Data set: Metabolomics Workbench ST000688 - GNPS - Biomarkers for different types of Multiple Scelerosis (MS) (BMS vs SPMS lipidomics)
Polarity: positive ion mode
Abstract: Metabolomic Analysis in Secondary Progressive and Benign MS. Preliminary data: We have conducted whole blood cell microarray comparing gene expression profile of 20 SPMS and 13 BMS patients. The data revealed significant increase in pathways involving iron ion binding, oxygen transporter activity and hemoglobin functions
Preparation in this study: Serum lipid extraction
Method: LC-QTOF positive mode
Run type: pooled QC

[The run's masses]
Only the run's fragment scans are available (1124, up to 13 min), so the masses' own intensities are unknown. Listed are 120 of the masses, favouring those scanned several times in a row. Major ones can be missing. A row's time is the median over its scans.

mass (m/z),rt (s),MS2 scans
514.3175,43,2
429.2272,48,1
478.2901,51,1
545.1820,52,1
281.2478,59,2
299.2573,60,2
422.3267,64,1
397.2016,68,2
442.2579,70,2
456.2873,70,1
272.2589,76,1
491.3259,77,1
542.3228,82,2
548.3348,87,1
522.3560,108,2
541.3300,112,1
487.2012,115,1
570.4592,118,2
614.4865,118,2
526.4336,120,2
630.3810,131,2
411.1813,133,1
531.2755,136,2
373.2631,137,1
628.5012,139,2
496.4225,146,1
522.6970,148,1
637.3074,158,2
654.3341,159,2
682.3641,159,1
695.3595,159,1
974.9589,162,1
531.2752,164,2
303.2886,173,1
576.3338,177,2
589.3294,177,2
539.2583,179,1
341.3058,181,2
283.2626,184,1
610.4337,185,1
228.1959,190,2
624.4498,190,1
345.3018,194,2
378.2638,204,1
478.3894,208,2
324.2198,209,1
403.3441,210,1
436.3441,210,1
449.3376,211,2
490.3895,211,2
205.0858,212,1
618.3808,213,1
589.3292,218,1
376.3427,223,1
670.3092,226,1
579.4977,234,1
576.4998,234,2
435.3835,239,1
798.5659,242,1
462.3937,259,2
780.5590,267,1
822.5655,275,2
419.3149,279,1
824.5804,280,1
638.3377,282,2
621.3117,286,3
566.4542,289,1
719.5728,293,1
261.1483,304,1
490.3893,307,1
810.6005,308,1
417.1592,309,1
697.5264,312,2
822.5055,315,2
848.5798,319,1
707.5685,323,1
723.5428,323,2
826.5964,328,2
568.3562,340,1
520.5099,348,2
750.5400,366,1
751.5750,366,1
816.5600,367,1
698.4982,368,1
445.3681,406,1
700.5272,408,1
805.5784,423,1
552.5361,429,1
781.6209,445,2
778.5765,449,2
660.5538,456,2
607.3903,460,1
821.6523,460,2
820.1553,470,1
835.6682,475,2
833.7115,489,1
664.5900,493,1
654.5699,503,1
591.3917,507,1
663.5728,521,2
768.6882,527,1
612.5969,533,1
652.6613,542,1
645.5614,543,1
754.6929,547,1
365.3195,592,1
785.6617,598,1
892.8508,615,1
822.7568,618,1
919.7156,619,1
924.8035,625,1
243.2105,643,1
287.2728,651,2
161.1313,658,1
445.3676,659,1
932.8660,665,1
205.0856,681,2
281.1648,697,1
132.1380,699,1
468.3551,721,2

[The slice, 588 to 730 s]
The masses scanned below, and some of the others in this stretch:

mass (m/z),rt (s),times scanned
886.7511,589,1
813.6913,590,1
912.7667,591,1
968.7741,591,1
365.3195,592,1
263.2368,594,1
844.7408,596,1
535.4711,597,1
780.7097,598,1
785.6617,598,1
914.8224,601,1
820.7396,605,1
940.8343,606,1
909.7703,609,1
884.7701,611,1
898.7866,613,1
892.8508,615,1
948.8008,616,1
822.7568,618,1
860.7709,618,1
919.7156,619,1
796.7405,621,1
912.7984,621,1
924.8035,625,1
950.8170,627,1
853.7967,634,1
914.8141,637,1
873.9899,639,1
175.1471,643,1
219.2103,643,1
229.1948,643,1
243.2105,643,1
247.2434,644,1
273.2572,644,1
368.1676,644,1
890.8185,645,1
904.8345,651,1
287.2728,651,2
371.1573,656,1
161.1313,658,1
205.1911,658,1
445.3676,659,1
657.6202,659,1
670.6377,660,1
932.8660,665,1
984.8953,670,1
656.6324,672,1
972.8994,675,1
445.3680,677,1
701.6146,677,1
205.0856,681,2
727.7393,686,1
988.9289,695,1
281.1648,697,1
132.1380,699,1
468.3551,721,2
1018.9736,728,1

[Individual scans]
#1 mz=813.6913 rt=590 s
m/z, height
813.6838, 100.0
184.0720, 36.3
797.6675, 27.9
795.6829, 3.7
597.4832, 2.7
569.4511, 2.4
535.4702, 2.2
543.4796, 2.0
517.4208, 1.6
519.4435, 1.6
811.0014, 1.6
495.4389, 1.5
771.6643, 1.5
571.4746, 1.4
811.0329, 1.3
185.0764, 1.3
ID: Likely the lipid SM 42:2;O2 (C47H93N2O6P, [M+H]+). A better scan would help confirm this.
Peak formulas, by exact mass:
184.0720 C5H15NO4P+
771.6643 C46H92O6P+
813.6838 precursor

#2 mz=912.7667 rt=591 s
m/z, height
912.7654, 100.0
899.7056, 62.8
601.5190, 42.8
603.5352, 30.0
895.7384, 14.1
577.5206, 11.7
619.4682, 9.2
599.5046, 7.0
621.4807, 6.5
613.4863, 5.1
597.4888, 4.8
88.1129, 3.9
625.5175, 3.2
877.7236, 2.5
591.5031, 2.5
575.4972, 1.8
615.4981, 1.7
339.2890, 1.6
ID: Tentative composition C57H102NO7+. Likely class: Glycerolipids.
Peak formulas, by exact mass:
577.5206 C37H69O4+
597.4888 C39H65O4+
599.5046 C39H67O4+
601.5190 C39H69O4+
603.5352 C39H71O4+
613.4863 C39H65O5+
625.5175 C41H69O4+
877.7236 C57H97O6+
895.7384 C57H99O7+
912.7654 precursor

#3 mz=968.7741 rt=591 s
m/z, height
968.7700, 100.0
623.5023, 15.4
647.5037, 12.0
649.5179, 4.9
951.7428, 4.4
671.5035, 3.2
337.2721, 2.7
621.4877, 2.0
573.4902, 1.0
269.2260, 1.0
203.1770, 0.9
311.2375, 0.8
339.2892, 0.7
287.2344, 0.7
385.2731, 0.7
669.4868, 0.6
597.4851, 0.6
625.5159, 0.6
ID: triacylglycerol; TG 60:12; C63H98O6; [M+NH4]+. Sum composition; the individual chains are not resolved.
Peak formulas, by exact mass:
269.2260 C20H29+
311.2375 C22H31O+
337.2721 C21H37O3+
339.2892 C21H39O3+
385.2731 C25H37O3+
597.4851 C39H65O4+
621.4877 C41H65O4+
623.5023 C41H67O4+
647.5037 C43H67O4+
649.5179 C43H69O4+
669.4868 C45H65O4+
671.5035 C45H67O4+
951.7428 C63H99O6+
968.7700 precursor

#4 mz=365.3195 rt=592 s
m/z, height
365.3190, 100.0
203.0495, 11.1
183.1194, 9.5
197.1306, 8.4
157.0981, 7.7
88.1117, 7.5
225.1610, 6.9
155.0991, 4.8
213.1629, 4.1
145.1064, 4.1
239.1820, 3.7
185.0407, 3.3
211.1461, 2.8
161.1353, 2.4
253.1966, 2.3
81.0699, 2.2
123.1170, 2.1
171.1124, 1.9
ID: By mass alone: 123.1170 C9H15+, 88.1117 C5H14N+, 81.0699 C6H9+. No formula scored well. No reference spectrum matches.

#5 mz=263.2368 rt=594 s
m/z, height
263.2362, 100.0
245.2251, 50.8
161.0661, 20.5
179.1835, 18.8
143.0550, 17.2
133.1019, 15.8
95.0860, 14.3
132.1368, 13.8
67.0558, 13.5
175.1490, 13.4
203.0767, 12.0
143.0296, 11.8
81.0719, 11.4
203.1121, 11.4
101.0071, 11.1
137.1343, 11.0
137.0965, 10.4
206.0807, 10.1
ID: Composition C18H31O+; not identified further.

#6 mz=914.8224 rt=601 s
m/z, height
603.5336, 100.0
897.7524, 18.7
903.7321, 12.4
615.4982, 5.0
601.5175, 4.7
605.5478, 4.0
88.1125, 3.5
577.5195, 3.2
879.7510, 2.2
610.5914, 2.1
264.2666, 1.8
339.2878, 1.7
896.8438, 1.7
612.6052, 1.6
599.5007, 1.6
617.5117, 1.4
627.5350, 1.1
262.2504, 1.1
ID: C58H108NO6+; most likely C58H104O6 as [M+NH4]+. No structure assigned. Likely class: Glycerolipids.
Peak formulas, by exact mass:
601.5175 C39H69O4+
603.5336 C39H71O4+
605.5478 C39H73O4+
615.4982 C39H67O5+

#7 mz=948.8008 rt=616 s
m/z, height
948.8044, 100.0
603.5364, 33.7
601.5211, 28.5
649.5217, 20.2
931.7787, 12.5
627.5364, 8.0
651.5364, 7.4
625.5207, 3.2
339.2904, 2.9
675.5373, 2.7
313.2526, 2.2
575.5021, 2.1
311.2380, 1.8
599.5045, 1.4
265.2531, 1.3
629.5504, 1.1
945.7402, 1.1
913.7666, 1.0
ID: Composition C61H106NO6+; not identified further. Likely class: Glycerolipids.
Peak formulas, by exact mass:
311.2380 C22H31O+
313.2526 C22H33O+
339.2904 C21H39O3+
575.5021 C37H67O4+
599.5045 C39H67O4+
603.5364 C39H71O4+
625.5207 C41H69O4+
627.5364 C41H71O4+
649.5217 C43H69O4+
651.5364 C43H71O4+
675.5373 C45H71O4+
931.7787 C61H103O6+
948.8044 precursor

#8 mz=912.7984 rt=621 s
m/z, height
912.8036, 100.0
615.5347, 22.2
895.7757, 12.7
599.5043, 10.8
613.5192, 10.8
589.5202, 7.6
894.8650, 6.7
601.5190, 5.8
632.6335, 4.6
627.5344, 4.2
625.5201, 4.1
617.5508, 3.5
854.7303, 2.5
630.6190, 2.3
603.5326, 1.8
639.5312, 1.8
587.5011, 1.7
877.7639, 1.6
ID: Composition C58H106NO6+; not identified further. Likely class: Glycerolipids.
Peak formulas, by exact mass:
587.5011 C38H67O4+
589.5202 C38H69O4+
599.5043 C39H67O4+
601.5190 C39H69O4+
603.5326 C39H71O4+
613.5192 C40H69O4+
615.5347 C40H71O4+
617.5508 C40H73O4+
625.5201 C41H69O4+
627.5344 C41H71O4+
630.6190 C42H80NO2+
632.6335 C42H82NO2+
639.5312 C42H71O4+
854.7303 C55H98O6+•
877.7639 C58H101O5+
895.7757 C58H103O6+
912.8036 precursor

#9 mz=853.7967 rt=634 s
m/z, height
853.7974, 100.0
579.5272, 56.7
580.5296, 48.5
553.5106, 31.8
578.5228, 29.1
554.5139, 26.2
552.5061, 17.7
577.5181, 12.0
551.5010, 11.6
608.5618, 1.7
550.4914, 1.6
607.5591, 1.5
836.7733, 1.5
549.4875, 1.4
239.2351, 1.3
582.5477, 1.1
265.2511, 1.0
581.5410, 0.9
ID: Tentative composition C52H105N2O6+. This ion alone may not settle the call.
Peak formulas, by exact mass:
551.5010 C35H67O4+
554.5139 C34H68NO4+
577.5181 C32H69N2O6+
580.5296 C36H70NO4+
853.7974 precursor

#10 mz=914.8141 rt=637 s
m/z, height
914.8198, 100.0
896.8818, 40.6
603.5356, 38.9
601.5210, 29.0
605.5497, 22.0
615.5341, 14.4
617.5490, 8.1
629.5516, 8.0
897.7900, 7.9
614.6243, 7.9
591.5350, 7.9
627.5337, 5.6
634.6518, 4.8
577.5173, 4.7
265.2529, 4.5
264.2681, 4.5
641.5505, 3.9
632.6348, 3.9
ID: [M+NH4]+ of TG 55:4, C58H104O6 (rule-based lipid annotation). Sum composition; the individual chains are not resolved.
Peak formulas, by exact mass:
264.2681 C18H34N+
265.2529 C18H33O+
577.5173 C37H69O4+
591.5350 C38H71O4+
601.5210 C39H69O4+
603.5356 C39H71O4+
605.5497 C39H73O4+
614.6243 C42H80NO+
615.5341 C40H71O4+
617.5490 C40H73O4+
627.5337 C41H71O4+
629.5516 C41H73O4+
632.6348 C42H82NO2+
634.6518 C42H84NO2+
641.5505 C42H73O4+
897.7900 C58H105O6+
914.8198 precursor

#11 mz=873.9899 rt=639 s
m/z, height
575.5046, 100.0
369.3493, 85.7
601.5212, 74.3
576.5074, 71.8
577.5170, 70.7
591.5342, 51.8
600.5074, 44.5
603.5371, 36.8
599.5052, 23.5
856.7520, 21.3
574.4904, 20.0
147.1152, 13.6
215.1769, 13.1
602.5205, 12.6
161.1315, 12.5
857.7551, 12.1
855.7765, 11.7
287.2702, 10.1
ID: No formula scored well. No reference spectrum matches.

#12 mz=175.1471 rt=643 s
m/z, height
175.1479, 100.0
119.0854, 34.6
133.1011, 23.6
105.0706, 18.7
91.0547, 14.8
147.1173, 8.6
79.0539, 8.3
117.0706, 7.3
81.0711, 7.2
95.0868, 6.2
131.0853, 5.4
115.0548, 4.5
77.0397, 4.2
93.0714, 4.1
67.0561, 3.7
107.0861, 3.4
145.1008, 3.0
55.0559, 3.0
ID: Composition C13H19+; not identified further.
Peak formulas, by exact mass:
79.0539 C6H7+
91.0547 C7H7+
105.0706 C8H9+
107.0861 C8H11+
117.0706 C9H9+
119.0854 C9H11+
131.0853 C10H11+
133.1011 C10H13+
145.1008 C11H13+
147.1173 C11H15+
175.1479 precursor

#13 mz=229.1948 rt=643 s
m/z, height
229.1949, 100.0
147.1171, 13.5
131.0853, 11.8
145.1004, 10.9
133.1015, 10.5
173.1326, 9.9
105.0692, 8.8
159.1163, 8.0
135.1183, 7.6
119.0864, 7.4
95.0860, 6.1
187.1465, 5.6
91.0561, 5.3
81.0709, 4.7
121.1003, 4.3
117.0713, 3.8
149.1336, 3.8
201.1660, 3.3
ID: Composition C17H25+; not identified further.
Peak formulas, by exact mass:
81.0709 C6H9+
95.0860 C7H11+
105.0692 C8H9+
119.0864 C9H11+
121.1003 C9H13+
131.0853 C10H11+
133.1015 C10H13+
145.1004 C11H13+
147.1171 C11H15+
159.1163 C12H15+
173.1326 C13H17+
229.1949 precursor

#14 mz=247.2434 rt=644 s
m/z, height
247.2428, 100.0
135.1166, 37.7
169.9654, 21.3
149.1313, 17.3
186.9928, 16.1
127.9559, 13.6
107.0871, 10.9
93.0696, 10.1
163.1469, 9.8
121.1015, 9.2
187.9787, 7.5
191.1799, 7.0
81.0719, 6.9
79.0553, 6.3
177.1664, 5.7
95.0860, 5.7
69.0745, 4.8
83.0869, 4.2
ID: Composition C18H31+; not identified further.

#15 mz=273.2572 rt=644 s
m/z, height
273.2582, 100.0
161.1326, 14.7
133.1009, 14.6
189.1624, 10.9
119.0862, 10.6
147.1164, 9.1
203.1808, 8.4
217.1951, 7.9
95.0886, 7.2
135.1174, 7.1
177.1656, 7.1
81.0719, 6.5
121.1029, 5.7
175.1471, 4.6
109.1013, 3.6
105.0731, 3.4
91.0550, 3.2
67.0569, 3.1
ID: Composition C20H33+; not identified further.
Peak formulas, by exact mass:
91.0550 C7H7+
109.1013 C8H13+
119.0862 C9H11+
133.1009 C10H13+
135.1174 C10H15+
147.1164 C11H15+
161.1326 C12H17+
175.1471 C13H19+
189.1624 C14H21+
217.1951 C16H25+
273.2582 precursor

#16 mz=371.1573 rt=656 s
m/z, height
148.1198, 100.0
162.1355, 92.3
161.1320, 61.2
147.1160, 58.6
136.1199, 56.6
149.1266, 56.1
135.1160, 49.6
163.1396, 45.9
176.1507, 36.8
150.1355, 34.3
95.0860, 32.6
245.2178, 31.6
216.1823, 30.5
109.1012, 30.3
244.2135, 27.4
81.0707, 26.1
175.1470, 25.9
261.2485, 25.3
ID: By mass alone: 161.1320 C12H17+, 147.1160 C11H15+, 109.1012 C8H13+, 95.0860 C7H11+, 81.0707 C6H9+. No formula scored well. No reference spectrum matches.

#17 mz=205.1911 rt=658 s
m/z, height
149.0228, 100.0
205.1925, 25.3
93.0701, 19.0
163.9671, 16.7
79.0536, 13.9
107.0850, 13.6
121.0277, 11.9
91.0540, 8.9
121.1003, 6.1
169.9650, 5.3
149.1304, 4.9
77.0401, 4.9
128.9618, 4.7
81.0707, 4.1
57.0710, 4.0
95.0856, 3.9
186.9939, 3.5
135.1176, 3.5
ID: No formula scored well. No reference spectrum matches.

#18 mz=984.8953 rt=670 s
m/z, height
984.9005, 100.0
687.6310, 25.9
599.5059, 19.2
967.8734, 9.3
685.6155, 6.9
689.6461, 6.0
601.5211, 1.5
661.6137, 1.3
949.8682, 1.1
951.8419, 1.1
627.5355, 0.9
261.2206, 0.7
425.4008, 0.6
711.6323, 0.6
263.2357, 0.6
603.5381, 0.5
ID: [M+NH4]+ of TG 60:4, C63H114O6 (rule-based lipid annotation).
Peak formulas, by exact mass:
599.5059 C39H67O4+
601.5211 C39H69O4+
661.6137 C43H81O4+
685.6155 C45H81O4+
687.6310 C45H83O4+
689.6461 C45H85O4+
967.8734 C63H115O6+
984.9005 precursor

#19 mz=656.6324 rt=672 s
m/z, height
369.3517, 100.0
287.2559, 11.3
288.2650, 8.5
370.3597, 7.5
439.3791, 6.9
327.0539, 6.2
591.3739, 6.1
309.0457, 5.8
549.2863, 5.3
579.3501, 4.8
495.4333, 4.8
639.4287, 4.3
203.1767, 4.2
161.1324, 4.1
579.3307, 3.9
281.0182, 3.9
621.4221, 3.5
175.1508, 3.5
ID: [M+NH4]+ of CE 17:0, C44H78O2 (rule-based lipid annotation).
Peak formulas, by exact mass:
161.1324 C12H17+
369.3517 C27H45+

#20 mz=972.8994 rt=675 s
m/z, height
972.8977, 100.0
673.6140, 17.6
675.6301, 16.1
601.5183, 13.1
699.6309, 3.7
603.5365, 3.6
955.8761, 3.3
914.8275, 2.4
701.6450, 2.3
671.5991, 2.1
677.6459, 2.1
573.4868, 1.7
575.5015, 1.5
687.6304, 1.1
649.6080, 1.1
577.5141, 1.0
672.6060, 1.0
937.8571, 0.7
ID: Level 3: TG 59:3 | C62H114O6 | [M+NH4]+.
Peak formulas, by exact mass:
573.4868 C37H65O4+
575.5015 C37H67O4+
601.5183 C39H69O4+
603.5365 C39H71O4+
649.6080 C42H81O4+
671.5991 C44H79O4+
673.6140 C44H81O4+
675.6301 C44H83O4+
677.6459 C44H85O4+
687.6304 C45H83O4+
699.6309 C46H83O4+
701.6450 C46H85O4+
914.8275 C59H110O6+•
937.8571 C62H113O5+
972.8977 precursor

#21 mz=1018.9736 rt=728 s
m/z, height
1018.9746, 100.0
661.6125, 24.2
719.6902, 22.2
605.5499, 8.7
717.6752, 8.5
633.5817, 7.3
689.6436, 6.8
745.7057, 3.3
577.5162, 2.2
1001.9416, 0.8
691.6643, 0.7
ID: triacylglycerol; TG 62:1; C65H124O6; [M+NH4]+.
Peak formulas, by exact mass:
577.5162 C37H69O4+
605.5499 C39H73O4+
633.5817 C41H77O4+
661.6125 C43H81O4+
689.6436 C45H85O4+
717.6752 C47H89O4+
719.6902 C47H91O4+
745.7057 C49H93O4+
1018.9746 precursor

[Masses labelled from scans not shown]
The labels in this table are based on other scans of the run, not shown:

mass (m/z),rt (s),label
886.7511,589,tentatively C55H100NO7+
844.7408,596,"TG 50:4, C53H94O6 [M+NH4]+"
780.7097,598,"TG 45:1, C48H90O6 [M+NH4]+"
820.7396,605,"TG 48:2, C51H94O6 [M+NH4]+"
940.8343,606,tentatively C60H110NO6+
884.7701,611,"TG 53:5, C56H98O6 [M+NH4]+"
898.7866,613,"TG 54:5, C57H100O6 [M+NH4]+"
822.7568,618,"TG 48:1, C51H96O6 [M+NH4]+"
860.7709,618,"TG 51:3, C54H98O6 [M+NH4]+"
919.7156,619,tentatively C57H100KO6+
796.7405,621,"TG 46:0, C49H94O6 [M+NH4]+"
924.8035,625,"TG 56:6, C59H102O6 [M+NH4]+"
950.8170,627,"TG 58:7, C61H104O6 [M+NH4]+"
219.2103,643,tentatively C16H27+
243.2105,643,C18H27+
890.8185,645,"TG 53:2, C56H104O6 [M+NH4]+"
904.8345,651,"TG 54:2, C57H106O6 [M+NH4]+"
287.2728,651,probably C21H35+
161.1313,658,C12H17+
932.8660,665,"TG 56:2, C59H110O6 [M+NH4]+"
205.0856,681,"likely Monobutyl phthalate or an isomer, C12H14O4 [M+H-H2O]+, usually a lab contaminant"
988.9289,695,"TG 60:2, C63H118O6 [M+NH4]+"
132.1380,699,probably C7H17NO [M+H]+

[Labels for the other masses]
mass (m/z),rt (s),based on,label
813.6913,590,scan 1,"likely SM 42:2;O2, C47H93N2O6P [M+H]+"
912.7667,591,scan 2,tentatively C57H102NO7+
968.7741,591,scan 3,"TG 60:12, C63H98O6 [M+NH4]+"
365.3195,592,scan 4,unassigned
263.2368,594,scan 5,probably C18H31O+
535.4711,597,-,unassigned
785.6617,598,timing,probably [M+Na]+ of the molecule that gives 780.7097 (TG 45:1)
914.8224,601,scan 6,probably C58H104O6 [M+NH4]+
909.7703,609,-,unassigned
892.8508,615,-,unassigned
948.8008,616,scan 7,C61H106NO6+
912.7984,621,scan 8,C58H106NO6+
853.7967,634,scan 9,tentatively C52H105N2O6+
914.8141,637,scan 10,"TG 55:4, C58H104O6 [M+NH4]+"
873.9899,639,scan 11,unassigned
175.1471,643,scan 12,C13H19+
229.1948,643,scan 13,C17H25+
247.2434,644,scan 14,probably C18H31+
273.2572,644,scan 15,C20H33+
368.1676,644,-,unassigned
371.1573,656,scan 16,unassigned
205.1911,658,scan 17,unassigned
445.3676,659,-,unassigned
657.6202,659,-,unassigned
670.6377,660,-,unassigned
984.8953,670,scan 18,"TG 60:4, C63H114O6 [M+NH4]+"
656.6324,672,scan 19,"CE 17:0, C44H78O2 [M+NH4]+"
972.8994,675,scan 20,"TG 59:3, C62H114O6 [M+NH4]+"
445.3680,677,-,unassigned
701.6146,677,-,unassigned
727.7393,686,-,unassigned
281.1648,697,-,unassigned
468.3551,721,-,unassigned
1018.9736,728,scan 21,"TG 62:1, C65H124O6 [M+NH4]+"

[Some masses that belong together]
- At 598 s, 2 masses probably come from one molecule, TG 45:1 (C48H90O6): 780.7097 [M+NH4]+ and 785.6617 [M+Na]+.